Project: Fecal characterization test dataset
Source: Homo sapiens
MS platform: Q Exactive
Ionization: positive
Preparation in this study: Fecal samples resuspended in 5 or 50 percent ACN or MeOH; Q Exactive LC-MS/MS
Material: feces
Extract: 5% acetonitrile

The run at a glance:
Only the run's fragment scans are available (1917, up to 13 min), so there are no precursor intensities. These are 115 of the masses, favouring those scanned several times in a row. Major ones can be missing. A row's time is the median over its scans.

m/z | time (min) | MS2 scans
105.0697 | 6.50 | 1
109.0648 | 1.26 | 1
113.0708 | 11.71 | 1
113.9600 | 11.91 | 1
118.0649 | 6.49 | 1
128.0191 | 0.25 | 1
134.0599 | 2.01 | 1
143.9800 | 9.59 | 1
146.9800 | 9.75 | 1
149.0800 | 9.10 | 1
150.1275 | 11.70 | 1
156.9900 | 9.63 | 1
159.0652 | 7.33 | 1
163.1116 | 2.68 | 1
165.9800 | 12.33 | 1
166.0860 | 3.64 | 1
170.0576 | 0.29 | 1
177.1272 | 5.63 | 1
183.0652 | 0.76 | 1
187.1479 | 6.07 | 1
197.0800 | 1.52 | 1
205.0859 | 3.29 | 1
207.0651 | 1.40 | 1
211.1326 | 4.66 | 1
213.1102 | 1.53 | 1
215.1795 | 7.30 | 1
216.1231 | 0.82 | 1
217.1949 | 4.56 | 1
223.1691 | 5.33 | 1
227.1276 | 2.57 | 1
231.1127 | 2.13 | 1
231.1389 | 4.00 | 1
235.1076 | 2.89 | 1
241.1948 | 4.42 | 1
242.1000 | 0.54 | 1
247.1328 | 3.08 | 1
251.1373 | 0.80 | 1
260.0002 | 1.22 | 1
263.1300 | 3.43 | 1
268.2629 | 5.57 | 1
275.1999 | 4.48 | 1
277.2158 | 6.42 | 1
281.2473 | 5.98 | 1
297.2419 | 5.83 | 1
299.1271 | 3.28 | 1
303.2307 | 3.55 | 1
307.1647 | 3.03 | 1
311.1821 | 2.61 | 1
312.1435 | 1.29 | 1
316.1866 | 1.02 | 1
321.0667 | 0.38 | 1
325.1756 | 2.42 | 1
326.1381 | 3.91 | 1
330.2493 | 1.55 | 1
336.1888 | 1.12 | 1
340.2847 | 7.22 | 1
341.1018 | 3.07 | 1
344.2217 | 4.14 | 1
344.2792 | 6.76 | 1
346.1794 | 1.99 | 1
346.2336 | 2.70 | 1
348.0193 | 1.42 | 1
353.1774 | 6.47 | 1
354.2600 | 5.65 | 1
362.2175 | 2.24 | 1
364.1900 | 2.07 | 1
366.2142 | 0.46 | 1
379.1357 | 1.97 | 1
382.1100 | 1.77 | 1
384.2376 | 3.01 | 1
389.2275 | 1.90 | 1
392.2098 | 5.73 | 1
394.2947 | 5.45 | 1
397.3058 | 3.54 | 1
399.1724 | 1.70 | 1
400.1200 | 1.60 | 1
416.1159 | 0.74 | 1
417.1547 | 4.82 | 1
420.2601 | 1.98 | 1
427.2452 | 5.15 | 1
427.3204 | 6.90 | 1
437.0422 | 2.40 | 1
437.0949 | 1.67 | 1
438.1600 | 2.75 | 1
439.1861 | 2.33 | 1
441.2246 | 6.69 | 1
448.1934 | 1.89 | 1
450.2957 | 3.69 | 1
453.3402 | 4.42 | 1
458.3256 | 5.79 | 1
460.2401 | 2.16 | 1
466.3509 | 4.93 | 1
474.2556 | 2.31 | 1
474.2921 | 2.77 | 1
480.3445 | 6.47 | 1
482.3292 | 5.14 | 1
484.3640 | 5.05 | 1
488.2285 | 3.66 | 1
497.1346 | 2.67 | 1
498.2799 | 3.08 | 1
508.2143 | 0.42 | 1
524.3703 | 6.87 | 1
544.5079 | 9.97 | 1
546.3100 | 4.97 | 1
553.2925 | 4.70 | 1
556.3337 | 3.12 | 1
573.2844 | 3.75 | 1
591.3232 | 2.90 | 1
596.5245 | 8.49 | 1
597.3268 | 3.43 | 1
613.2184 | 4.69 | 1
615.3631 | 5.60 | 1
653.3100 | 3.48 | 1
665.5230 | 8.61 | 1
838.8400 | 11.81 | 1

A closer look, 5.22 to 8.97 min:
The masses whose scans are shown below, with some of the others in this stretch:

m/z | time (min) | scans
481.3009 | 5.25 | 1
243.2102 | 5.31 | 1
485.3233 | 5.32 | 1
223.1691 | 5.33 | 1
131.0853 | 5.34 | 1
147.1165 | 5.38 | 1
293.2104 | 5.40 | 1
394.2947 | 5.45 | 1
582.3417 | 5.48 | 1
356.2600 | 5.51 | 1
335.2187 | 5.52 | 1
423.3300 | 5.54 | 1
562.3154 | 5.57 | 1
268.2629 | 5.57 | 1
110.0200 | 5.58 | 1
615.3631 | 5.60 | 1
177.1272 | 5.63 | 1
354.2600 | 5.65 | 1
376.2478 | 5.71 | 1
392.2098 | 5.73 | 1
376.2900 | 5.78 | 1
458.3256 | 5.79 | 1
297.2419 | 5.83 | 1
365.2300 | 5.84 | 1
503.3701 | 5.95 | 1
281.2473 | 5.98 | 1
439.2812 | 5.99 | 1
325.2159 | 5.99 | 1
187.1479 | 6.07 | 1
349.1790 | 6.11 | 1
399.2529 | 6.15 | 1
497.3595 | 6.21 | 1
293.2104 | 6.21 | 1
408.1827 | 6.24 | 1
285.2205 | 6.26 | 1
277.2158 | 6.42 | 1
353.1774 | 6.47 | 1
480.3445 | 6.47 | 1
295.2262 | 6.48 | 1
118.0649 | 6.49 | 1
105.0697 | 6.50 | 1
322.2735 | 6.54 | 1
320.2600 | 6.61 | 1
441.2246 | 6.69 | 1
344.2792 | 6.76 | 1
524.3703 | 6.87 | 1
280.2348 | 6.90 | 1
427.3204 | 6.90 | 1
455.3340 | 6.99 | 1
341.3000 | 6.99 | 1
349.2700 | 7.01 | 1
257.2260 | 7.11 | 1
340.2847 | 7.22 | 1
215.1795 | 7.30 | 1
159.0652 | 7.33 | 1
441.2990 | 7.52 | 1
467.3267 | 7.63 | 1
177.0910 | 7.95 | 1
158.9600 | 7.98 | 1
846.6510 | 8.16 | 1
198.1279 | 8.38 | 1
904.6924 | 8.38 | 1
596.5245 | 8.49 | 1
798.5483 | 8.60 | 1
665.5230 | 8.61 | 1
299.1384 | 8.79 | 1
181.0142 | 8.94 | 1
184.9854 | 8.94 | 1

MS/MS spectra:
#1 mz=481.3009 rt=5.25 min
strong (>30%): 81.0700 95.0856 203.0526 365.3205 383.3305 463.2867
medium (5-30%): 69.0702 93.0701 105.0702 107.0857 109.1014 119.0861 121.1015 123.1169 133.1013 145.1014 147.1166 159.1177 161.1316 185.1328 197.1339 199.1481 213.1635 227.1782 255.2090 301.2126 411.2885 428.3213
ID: Small ions: 147.1166 C11H15+, 145.1014 C11H13+, 133.1013 C10H13+, 123.1169 C9H15+, 121.1015 C9H13+, 119.0861 C9H11+, 109.1014 C8H13+, 107.0857 C8H11+, 105.0702 C8H9+, 95.0856 C7H11+, 93.0701 C7H9+, 81.0700 C6H9+, 69.0702 C5H9+.

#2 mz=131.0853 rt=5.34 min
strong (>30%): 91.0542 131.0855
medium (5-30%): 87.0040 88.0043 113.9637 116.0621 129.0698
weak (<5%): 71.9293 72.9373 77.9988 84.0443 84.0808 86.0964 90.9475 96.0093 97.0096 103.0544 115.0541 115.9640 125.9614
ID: Ion formula C10H11+; adduct and structure open.

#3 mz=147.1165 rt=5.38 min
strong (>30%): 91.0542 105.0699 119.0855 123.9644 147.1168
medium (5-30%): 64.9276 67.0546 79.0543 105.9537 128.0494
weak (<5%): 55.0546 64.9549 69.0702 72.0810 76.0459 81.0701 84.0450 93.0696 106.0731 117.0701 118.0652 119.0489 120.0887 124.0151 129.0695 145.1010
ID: Best ion formula, uncertain: C11H15+.
Peak formulas, by exact mass: 55.0546 C4H7+ (loss of C7H8); 67.0546 C5H7+ (loss of C6H8); 79.0543 C6H7+ (loss of C5H8); 81.0701 C6H9+ (loss of C5H6); 91.0542 C7H7+ (loss of C4H8); 93.0696 C7H9+ (loss of C4H6); 105.0699 C8H9+ (loss of C3H6); 119.0855 C9H11+ (loss of C2H4); 147.1168 precursor

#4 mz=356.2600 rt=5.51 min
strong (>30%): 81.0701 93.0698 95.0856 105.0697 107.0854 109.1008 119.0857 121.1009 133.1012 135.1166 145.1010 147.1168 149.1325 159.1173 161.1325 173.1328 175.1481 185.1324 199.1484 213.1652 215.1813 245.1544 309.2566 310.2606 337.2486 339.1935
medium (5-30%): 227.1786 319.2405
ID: Small ions: 173.1328 C13H17+, 161.1325 C12H17+, 159.1173 C12H15+, 149.1325 C11H17+, 147.1168 C11H15+, 145.1010 C11H13+, 135.1166 C10H15+, 133.1012 C10H13+, 121.1009 C9H13+, 119.0857 C9H11+, 109.1008 C8H13+, 107.0854 C8H11+, 105.0697 C8H9+, 95.0856 C7H11+, 93.0698 C7H9+, 81.0701 C6H9+.

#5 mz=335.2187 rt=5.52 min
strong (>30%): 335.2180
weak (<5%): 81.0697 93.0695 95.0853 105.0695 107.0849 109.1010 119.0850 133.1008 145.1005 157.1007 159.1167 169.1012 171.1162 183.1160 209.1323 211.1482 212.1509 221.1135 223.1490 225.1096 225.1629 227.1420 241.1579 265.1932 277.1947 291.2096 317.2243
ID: Best ion formula, uncertain: C18H32NaO4+.
Peak formulas, by exact mass: 81.0697 C6H9+; 93.0695 C7H9+; 95.0853 C7H11+; 105.0695 C8H9+; 107.0849 C8H11+; 109.1010 C8H13+; 119.0850 C9H11+; 133.1008 C10H13+; 145.1005 C11H13+; 157.1007 C12H13+; 159.1167 C12H15+; 169.1012 C13H13+; 171.1162 C13H15+; 183.1160 C14H15+; 211.1482 C16H19+; 225.1096 C10H18NaO4+; 225.1629 C17H21+; 335.2180 precursor

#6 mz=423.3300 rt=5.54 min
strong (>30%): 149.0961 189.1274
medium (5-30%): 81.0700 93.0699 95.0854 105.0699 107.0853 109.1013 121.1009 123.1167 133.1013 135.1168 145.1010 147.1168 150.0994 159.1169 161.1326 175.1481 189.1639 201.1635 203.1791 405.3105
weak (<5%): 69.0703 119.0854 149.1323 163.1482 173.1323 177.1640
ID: Formula candidates: C22H47O7+ 0.61. The first would be C22H46O7 as [M+H]+. Assuming C22H47O7+: assigned product ions: 203.1791 C15H23+, 201.1635 C15H21+, 189.1639 C14H21+, 189.1274 C13H17O+, 175.1481 C13H19+, 161.1326 C12H17+, 159.1169 C12H15+, 149.0961 C10H13O+, 147.1168 C11H15+, 145.1010 C11H13+, 135.1168 C10H15+, 133.1013 C10H13+, 123.1167 C9H15+, 121.1009 C9H13+, 109.1013 C8H13+, 107.0853 C8H11+, 105.0699 C8H9+, 95.0854 C7H11+, 93.0699 C7H9+, 81.0700 C6H9+.

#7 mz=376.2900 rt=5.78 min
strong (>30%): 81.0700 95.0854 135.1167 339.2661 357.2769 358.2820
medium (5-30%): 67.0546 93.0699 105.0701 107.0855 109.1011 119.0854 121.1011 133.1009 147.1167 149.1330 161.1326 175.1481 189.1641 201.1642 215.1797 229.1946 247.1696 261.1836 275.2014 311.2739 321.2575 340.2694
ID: Small ions: 161.1326 C12H17+, 149.1330 C11H17+, 147.1167 C11H15+, 135.1167 C10H15+, 133.1009 C10H13+, 121.1011 C9H13+, 119.0854 C9H11+, 109.1011 C8H13+, 107.0855 C8H11+, 105.0701 C8H9+, 95.0854 C7H11+, 93.0699 C7H9+, 81.0700 C6H9+, 67.0546 C5H7+.

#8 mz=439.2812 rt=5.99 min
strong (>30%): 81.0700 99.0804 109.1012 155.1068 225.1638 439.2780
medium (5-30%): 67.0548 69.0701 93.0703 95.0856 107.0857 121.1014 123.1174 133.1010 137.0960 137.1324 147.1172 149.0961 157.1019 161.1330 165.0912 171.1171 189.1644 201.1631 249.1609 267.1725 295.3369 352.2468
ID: Formula candidates: C21H44O7P+ 0.72. The first would be C21H43O7P as [M+H]+. Assuming C21H44O7P+: peaks explained: 267.1725 C12H28O4P+, 249.1609 C12H26O3P+, 225.1638 C17H21+, 201.1631 C15H21+, 189.1644 C14H21+, 171.1171 C13H15+, 165.0912 C10H13O2+, 161.1330 C12H17+, 157.1019 C12H13+, 155.1068 C9H15O2+, 149.0961 C10H13O+, 147.1172 C11H15+, 137.1324 C10H17+, 137.0960 C9H13O+, 133.1010 C10H13+, 123.1174 C9H15+, 121.1014 C9H13+, 109.1012 C8H13+, 107.0857 C8H11+, 99.0804 C6H11O+, 95.0856 C7H11+, 93.0703 C7H9+, 81.0700 C6H9+, 69.0701 C5H9+, 67.0548 C5H7+.

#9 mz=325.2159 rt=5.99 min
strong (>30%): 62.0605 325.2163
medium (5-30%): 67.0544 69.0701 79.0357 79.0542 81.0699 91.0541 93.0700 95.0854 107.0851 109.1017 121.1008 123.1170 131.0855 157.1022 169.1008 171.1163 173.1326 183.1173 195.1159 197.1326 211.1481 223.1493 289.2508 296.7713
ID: Ion formula C22H29O2+; adduct and structure open.
Chance of each structure for C22H32O4 [M+H-2H2O]+: Iloprost, CC#CCC(C)C(O)C=CC1C(O)CC2CC(=CCCCC(=O)O)CC21: 20%; not listed: 80%
Peak formulas, by exact mass: 67.0544 C5H7+; 69.0701 C5H9+; 79.0542 C6H7+; 81.0699 C6H9+; 91.0541 C7H7+; 93.0700 C7H9+; 95.0854 C7H11+; 107.0851 C8H11+; 109.1017 C8H13+; 121.1008 C9H13+; 123.1170 C9H15+; 131.0855 C10H11+; 169.1008 C13H13+; 171.1163 C13H15+; 173.1326 C13H17+; 183.1173 C14H15+; 195.1159 C15H15+; 197.1326 C15H17+; 211.1481 C16H19+; 325.2163 precursor

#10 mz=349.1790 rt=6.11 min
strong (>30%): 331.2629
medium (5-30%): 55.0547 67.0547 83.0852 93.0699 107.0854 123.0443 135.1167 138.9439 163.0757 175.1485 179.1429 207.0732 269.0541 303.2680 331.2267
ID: Small ions: 135.1167 C10H15+, 123.0443 C7H7O2+, 107.0854 C8H11+, 93.0699 C7H9+, 83.0852 C6H11+, 67.0547 C5H7+, 55.0547 C4H7+.

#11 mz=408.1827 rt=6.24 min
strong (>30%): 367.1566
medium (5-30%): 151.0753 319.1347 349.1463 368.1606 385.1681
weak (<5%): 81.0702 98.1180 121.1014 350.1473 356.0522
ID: Formula candidates: C21H30NO5S+ 0.10.

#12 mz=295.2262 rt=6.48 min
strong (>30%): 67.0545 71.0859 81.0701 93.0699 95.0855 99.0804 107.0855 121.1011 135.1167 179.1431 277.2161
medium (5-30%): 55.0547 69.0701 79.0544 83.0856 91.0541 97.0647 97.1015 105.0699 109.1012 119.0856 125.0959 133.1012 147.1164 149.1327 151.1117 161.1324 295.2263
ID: Ion C18H31O3+, likely [M+H]+ of C18H30O3; structure open. Likely class: Fatty Acyls.
Peak formulas, by exact mass: 55.0547 C4H7+; 67.0545 C5H7+; 69.0701 C5H9+; 71.0859 C5H11+; 79.0544 C6H7+; 81.0701 C6H9+; 83.0856 C6H11+; 91.0541 C7H7+; 93.0699 C7H9+; 95.0855 C7H11+; 97.0647 C6H9O+; 97.1015 C7H13+; 99.0804 C6H11O+; 105.0699 C8H9+; 107.0855 C8H11+; 109.1012 C8H13+; 119.0856 C9H11+; 121.1011 C9H13+; 125.0959 C8H13O+; 133.1012 C10H13+; 135.1167 C10H15+; 147.1164 C11H15+; 149.1327 C11H17+; 151.1117 C10H15O+; 161.1324 C12H17+; 179.1431 C12H19O+; 277.2161 C18H29O2+ (loss of H2O); 295.2263 precursor

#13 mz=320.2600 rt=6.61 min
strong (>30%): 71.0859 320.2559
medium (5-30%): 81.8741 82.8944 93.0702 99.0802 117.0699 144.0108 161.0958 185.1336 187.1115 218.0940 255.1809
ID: Small ions: 117.0699 C9H9+, 99.0802 C6H11O+, 93.0702 C7H9+, 71.0859 C5H11+.

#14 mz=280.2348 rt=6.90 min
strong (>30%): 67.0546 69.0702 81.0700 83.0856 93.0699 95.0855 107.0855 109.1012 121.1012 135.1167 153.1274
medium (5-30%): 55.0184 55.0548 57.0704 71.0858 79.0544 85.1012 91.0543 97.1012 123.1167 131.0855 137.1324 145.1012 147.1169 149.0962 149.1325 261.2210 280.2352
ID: Ion formula C18H31O2+; adduct and structure open. Likely class: Fatty Acyls. The selected precursor is its M+1 isotope peak.

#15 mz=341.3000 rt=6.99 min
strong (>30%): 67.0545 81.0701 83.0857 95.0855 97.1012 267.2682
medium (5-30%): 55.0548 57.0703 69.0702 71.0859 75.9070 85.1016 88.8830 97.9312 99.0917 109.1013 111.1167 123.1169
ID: Small ions: 123.1169 C9H15+, 111.1167 C8H15+, 109.1013 C8H13+, 99.0917 C5H11N2+, 97.1012 C7H13+, 95.0855 C7H11+, 85.1016 C6H13+, 83.0857 C6H11+, 81.0701 C6H9+, 71.0859 C5H11+, 69.0702 C5H9+, 67.0545 C5H7+, 57.0703 C4H9+, 55.0548 C4H7+.

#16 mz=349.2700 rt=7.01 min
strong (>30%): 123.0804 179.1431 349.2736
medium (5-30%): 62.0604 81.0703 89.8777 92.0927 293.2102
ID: Small ions: 123.0804 C8H11O+, 81.0703 C6H9+, 62.0604 C2H8NO+.

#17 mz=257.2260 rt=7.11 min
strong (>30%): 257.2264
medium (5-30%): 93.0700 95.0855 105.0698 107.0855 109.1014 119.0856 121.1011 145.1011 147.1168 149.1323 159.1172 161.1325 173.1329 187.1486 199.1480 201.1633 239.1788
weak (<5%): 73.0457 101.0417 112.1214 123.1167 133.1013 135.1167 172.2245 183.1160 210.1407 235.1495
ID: Ion formula C19H29+; adduct and structure open. A better scan would help confirm this.
Peak formulas, by exact mass: 93.0700 C7H9+; 95.0855 C7H11+; 105.0698 C8H9+; 107.0855 C8H11+; 109.1014 C8H13+; 119.0856 C9H11+; 121.1011 C9H13+; 123.1167 C9H15+; 133.1013 C10H13+; 135.1167 C10H15+; 145.1011 C11H13+; 147.1168 C11H15+; 149.1323 C11H17+; 159.1172 C12H15+ (loss of C7H14); 161.1325 C12H17+ (loss of C7H12); 173.1329 C13H17+ (loss of C6H12); 187.1486 C14H19+ (loss of C5H10); 199.1480 C15H19+ (loss of C4H10); 201.1633 C15H21+ (loss of C4H8); 257.2264 precursor

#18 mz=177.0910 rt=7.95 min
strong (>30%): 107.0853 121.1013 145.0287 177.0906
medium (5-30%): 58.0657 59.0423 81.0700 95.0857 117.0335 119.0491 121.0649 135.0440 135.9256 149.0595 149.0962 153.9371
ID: Ion formula C11H13O2+; adduct and structure open. A better scan would help confirm this.
Peak formulas, by exact mass: 81.0700 C6H9+ (loss of C5H4O2); 95.0857 C7H11+ (loss of C4H2O2); 107.0853 C8H11+ (loss of C3H2O2); 117.0335 C8H5O+ (loss of C3H8O); 119.0491 C8H7O+ (loss of C3H6O); 121.0649 C8H9O+ (loss of C3H4O); 121.1013 C9H13+ (loss of C2O2); 135.0440 C8H7O2+ (loss of C3H6); 149.0595 C9H9O2+ (loss of C2H4); 149.0962 C10H13O+ (loss of CO); 177.0906 precursor

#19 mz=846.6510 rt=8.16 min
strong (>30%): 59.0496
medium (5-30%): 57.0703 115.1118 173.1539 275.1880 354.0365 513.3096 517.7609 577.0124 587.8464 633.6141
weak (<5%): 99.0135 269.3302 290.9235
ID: Small ions: 173.1539 C10H21O2+, 115.1118 C7H15O+, 59.0496 C3H7O+, 57.0703 C4H9+.

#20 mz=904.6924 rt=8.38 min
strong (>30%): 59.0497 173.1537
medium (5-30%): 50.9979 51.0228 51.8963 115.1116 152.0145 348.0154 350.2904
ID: Best ion formula, uncertain: C46H98NO15+.
Peak formulas, by exact mass: 51.0228 C4H3+; 59.0497 C3H7O+; 115.1116 C7H15O+; 173.1537 C10H21O2+; 350.2904 C18H40NO5+

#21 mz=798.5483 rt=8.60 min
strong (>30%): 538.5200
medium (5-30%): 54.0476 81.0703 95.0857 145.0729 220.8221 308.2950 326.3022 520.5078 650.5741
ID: Likely the lipid PI-Cer 34:0;O3 (C40H80NO12P, [M+H]+).
Peak formulas, by exact mass: 81.0703 C6H9+; 95.0857 C7H11+; 308.2950 C20H38NO+; 520.5078 C34H66NO2+; 538.5200 C34H68NO3+

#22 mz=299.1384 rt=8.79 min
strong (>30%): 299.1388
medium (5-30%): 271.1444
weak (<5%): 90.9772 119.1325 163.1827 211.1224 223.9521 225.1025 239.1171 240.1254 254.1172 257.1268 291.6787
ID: Losses from the precursor: CO to 271.1444, CH3NO to 254.1172, C2H4O2 to 239.1171. Formula candidates: C17H19N2O3+ 0.78. The first would be C17H18N2O3 as [M+H]+. Assuming C17H19N2O3+: peaks explained: 271.1444 C16H19N2O2+, 254.1172 C16H16NO2+, 239.1171 C15H15N2O+, 225.1025 C14H13N2O+, 211.1224 C14H15N2+.

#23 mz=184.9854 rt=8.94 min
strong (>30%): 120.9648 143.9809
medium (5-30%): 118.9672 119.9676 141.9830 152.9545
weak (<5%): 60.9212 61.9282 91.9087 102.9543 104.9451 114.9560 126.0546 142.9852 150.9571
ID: Likely inorganic or metal-containing ion.

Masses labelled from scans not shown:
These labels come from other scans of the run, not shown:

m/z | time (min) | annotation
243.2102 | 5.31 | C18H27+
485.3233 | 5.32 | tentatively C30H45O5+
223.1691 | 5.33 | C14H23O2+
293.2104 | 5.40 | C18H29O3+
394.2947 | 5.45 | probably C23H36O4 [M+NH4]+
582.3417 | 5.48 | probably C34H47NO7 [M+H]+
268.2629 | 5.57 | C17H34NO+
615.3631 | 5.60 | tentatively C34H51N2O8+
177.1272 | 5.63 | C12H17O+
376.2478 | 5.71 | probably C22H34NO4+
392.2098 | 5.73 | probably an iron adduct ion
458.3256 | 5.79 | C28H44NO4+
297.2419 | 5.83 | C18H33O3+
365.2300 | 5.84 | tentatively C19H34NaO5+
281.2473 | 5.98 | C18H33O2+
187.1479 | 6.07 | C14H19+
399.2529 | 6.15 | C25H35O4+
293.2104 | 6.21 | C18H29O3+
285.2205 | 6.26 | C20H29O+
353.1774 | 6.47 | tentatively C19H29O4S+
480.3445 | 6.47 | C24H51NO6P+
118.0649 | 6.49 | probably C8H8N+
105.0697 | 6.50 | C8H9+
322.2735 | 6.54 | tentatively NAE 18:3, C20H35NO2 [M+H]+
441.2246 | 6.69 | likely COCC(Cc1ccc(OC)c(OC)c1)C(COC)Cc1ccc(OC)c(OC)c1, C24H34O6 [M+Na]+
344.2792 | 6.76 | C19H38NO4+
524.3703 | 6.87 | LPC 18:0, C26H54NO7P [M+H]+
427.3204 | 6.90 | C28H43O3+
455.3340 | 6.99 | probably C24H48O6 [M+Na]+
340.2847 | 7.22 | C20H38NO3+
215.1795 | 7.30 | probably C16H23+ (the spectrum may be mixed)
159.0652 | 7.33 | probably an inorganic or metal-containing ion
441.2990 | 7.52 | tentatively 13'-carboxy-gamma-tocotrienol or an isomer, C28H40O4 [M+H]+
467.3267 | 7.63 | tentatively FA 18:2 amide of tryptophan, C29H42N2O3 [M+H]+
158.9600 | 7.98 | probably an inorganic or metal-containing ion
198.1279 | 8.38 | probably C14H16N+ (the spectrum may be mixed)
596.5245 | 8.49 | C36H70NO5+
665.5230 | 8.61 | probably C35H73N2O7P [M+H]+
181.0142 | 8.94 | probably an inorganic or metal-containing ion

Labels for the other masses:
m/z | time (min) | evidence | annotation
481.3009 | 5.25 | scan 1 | no label
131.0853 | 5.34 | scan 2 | probably C10H11+
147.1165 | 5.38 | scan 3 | tentatively C11H15+
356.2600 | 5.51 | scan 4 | no label
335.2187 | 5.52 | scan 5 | tentatively C18H32NaO4+
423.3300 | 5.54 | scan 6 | no label
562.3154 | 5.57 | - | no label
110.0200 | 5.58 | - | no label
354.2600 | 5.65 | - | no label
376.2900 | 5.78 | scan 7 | no label
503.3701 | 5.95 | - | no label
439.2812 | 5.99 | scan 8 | no label
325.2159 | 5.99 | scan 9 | C22H29O2+
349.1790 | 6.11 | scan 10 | no label
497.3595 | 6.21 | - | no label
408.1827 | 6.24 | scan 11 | no label
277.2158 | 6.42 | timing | probably [M+H-H2O]+ of the molecule that gives 295.2262 (C18H30O3)
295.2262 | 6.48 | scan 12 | probably C18H30O3 [M+H]+
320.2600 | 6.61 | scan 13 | no label
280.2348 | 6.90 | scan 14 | perhaps an isotope peak of C18H31O2+
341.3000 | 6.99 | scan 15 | no label
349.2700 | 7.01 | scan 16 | no label
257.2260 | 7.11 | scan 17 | probably C19H29+
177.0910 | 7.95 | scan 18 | probably C11H13O2+
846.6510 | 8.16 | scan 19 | no label
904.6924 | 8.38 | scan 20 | tentatively C46H98NO15+
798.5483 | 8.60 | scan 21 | likely PI-Cer 34:0;O3, C40H80NO12P [M+H]+
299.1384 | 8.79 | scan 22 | no label
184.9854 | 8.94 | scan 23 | probably an inorganic or metal-containing ion

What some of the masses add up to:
- At 6.48 min, 2 masses probably come from one molecule, C18H30O3: 295.2262 [M+H]+ and 277.2158 [M+H-H2O]+.